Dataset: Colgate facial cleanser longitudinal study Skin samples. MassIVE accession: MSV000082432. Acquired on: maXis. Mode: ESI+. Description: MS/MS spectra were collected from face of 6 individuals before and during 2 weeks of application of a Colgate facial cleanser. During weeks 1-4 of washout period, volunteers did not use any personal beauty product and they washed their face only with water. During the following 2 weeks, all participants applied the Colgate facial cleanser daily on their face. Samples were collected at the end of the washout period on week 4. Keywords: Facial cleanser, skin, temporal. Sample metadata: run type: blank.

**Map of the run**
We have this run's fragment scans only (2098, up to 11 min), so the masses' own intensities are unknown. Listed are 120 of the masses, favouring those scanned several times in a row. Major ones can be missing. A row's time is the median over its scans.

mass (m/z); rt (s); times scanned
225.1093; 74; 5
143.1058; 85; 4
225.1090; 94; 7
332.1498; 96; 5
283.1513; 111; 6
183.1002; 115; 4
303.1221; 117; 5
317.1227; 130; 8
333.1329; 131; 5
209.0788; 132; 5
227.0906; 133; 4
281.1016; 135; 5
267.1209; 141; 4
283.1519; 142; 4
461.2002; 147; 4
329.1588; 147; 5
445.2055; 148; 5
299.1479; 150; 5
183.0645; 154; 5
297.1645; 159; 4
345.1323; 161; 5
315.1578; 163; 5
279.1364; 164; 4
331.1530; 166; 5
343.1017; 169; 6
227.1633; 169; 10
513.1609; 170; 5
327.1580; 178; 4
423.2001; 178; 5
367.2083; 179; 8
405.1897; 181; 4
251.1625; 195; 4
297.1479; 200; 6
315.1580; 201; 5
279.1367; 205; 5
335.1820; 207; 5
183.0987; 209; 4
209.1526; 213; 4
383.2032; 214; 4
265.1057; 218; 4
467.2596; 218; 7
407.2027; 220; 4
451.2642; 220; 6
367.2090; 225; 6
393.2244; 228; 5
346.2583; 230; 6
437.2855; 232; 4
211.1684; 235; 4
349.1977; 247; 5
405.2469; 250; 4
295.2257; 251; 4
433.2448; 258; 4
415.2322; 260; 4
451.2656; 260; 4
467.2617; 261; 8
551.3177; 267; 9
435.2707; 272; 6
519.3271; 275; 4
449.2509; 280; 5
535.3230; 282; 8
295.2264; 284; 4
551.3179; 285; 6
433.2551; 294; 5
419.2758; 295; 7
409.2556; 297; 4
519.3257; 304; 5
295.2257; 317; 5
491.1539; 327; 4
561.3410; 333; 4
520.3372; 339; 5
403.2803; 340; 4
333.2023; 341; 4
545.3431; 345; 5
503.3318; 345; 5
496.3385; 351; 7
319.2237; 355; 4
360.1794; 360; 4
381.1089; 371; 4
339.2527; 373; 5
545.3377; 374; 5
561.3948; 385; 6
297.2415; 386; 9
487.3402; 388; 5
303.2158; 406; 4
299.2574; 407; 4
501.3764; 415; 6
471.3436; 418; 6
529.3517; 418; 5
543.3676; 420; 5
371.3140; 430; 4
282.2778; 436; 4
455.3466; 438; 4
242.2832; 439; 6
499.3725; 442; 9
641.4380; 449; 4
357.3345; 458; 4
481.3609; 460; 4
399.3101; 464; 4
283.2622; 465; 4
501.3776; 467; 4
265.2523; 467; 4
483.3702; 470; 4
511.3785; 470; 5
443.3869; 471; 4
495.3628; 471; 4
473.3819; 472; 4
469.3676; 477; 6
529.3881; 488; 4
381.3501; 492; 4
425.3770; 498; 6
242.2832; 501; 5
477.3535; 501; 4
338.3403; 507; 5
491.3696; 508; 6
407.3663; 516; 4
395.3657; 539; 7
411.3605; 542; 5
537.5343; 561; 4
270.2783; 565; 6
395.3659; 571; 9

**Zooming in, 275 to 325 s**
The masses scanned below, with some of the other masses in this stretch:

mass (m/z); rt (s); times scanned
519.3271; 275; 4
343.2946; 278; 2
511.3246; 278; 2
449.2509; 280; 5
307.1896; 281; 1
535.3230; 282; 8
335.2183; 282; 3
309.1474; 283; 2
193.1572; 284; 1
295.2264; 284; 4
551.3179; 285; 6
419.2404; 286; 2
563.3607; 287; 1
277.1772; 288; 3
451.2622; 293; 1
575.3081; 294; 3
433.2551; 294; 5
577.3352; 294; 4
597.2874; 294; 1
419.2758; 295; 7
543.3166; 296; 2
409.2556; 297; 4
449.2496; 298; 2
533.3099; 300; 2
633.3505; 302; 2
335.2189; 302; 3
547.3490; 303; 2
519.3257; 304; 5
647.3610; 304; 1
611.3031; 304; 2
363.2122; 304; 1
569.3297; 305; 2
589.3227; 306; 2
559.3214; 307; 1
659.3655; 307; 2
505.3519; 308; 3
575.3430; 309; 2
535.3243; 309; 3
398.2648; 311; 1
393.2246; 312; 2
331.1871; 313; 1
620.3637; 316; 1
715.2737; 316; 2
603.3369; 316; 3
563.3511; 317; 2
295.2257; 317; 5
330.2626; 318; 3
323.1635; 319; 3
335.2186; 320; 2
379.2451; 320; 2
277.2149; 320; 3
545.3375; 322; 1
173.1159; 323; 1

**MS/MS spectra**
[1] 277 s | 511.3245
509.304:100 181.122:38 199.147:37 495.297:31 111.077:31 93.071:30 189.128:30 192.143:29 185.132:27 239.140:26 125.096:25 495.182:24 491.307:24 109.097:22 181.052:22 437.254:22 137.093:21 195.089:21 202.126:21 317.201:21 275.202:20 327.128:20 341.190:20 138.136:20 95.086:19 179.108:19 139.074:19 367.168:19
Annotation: Fragments with one fitting formula: 95.086 C7H11+, 93.071 C7H9+.

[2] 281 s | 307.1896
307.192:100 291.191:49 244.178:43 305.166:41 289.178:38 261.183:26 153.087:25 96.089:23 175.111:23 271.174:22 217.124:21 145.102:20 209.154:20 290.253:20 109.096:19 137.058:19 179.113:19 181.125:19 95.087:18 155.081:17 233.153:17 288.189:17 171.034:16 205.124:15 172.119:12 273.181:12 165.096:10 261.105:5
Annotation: Best ion formula, uncertain: C18H27O4+. Some main peaks are unassigned, so the spectrum may be mixed.

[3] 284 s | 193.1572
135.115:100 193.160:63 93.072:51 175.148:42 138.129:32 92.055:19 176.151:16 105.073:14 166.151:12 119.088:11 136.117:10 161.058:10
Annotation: Best ion formula, uncertain: C13H21O+. A better scan would help confirm this. Some main peaks are unassigned, so the spectrum may be mixed.

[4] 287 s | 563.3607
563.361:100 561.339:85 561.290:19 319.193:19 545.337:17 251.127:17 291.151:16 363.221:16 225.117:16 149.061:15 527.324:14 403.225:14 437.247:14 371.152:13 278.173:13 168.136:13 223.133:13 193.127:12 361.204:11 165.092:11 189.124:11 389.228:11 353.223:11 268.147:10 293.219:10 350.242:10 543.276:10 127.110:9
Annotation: Unknown.

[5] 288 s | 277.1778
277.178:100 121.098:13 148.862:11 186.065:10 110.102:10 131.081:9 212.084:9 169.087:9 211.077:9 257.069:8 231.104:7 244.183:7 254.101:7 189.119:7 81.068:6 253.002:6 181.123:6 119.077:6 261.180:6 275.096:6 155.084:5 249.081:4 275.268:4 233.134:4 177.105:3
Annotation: Best ion formula, uncertain: C17H25O3+. A better scan would help confirm this.

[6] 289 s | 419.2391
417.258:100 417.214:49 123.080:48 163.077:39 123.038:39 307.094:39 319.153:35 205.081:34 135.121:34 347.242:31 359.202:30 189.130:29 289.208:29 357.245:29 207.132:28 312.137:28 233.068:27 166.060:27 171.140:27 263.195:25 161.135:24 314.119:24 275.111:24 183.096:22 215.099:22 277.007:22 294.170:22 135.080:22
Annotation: Unknown.

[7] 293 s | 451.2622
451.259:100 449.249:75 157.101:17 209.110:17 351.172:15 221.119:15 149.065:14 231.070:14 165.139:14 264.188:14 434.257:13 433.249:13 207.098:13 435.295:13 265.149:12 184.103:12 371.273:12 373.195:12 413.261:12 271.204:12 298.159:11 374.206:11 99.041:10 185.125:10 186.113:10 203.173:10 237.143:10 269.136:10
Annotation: Precursor loses H2O to 433.249. Fragments with one fitting formula: 165.139 C10H17N2+, 157.101 C12H13+. Formula candidates: C24H39N2O4S+ 0.30.

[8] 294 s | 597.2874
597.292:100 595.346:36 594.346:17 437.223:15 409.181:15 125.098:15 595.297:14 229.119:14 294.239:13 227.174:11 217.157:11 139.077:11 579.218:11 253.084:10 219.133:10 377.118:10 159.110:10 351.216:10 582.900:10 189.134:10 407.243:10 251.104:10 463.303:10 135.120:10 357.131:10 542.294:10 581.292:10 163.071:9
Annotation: The ion is C28H46NaO12+. This ion alone may not settle the call.

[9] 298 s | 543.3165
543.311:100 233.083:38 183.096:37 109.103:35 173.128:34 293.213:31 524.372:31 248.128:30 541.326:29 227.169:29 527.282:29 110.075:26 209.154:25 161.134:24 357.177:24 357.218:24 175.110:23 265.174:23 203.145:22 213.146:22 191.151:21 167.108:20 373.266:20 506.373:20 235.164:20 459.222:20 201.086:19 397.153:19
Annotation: Best ion formula, uncertain: C28H47O10+. This ion alone may not settle the call. Some main peaks are unassigned, so the spectrum may be mixed.

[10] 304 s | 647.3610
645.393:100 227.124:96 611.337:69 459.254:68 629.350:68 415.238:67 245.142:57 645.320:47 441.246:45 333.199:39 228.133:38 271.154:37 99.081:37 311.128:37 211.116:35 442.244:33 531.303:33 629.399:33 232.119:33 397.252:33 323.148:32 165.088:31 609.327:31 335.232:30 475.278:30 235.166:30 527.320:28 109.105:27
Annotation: Precursor loses H2O to 629.350, 2 H2O to 611.337.

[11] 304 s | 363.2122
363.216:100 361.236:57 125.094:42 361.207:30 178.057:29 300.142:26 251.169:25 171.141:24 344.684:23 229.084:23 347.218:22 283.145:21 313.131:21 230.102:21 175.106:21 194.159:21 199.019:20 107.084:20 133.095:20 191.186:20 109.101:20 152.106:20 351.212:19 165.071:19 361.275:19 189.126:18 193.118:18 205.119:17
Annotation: Fragments with one fitting formula: 109.101 C8H13+.

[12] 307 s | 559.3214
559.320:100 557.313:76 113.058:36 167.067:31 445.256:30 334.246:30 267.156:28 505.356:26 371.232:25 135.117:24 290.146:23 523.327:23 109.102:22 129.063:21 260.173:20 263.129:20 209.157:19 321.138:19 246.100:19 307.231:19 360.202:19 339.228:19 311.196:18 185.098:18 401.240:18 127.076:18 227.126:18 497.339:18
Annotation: Fragments with one fitting formula: 135.117 C10H15+, 127.076 C7H11O2+, 109.102 C8H13+.

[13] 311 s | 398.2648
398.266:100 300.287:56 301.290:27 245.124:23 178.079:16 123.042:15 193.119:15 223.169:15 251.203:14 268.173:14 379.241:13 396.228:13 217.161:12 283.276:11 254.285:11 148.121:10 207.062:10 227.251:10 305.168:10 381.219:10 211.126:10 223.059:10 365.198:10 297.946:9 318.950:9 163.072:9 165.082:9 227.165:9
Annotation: Best ion formula, uncertain: C18H41NO6P+. A better scan would help confirm this.

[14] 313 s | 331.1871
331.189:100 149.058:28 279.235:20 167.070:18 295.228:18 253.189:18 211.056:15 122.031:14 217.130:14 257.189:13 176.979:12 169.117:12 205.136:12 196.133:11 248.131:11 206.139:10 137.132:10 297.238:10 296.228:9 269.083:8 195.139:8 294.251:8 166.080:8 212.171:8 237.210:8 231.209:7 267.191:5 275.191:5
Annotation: Best ion formula, uncertain: C20H27O4+. A better scan would help confirm this. Some main peaks are unassigned, so the spectrum may be mixed.

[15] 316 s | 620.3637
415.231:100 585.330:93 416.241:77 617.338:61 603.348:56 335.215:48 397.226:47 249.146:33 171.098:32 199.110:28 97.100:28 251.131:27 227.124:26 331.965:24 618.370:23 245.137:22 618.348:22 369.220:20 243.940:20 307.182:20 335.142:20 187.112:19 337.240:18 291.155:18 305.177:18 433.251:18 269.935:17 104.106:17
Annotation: The ion is C30H54NO12+. A better scan would help confirm this.

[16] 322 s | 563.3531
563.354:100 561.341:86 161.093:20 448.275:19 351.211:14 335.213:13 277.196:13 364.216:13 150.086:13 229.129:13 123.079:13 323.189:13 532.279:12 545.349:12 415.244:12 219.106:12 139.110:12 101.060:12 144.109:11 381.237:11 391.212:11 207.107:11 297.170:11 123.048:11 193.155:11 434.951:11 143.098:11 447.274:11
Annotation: Fragments with one fitting formula: 101.060 C5H9O2+.

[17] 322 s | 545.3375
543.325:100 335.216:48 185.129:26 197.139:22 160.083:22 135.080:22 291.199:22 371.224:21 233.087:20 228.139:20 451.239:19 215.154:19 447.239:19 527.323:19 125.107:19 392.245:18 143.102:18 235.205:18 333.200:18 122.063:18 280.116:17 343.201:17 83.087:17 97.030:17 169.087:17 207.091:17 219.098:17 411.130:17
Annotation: Fragments with one fitting formula: 83.087 C6H11+.

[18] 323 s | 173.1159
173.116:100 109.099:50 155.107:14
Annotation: Best ion formula, uncertain: C9H17O3+. A better scan would help confirm this.

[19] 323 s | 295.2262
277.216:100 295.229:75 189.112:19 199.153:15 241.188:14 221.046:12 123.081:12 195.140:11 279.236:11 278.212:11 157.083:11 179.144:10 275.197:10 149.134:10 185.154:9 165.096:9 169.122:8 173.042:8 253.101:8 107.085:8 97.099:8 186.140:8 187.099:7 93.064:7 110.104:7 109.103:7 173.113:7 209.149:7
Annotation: The ion is C18H31O3+.

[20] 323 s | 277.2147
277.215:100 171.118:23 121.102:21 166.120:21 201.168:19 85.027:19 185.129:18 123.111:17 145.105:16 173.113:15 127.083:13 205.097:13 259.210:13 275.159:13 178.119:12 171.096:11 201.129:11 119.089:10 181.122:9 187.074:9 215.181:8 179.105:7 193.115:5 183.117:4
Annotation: Best ion formula, uncertain: C18H29O2+. A better scan would help confirm this. Some main peaks are unassigned, so the spectrum may be mixed.

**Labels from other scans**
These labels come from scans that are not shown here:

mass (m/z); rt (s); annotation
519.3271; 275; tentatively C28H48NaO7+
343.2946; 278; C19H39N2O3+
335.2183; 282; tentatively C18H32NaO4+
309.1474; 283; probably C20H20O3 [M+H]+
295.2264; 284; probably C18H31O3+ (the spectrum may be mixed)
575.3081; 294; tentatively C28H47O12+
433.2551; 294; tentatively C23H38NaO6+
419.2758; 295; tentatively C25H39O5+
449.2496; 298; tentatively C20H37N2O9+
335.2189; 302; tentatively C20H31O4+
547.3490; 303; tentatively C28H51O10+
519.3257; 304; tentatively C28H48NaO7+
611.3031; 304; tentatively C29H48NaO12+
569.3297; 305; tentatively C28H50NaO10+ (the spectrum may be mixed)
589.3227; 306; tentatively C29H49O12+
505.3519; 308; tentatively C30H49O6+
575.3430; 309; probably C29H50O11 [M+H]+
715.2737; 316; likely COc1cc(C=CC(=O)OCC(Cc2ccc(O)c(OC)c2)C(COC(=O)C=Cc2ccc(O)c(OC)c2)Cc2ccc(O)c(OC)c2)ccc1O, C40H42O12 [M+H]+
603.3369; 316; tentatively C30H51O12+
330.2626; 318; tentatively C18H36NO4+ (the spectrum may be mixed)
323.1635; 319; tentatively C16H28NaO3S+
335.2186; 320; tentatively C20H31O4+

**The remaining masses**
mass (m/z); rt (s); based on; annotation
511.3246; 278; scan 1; no label
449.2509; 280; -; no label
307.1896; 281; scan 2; tentatively C18H27O4+ (the spectrum may be mixed)
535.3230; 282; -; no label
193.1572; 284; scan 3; tentatively C13H21O+ (the spectrum may be mixed)
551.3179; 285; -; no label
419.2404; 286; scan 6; no label
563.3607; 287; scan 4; no label
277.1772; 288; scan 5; tentatively C17H25O3+
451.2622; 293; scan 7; no label
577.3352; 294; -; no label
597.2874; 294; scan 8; probably C28H46NaO12+
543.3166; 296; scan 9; tentatively C28H47O10+ (the spectrum may be mixed)
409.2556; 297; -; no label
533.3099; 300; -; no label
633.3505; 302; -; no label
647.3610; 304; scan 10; no label
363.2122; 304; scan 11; no label
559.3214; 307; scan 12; no label
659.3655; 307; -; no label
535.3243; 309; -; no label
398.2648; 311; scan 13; tentatively C18H41NO6P+
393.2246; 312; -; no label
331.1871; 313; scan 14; tentatively C20H27O4+ (the spectrum may be mixed)
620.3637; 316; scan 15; probably C30H54NO12+
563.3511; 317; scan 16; no label
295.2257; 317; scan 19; probably C18H31O3+
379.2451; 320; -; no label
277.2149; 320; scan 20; tentatively C18H29O2+ (the spectrum may be mixed)
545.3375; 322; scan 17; no label
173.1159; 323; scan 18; tentatively C9H17O3+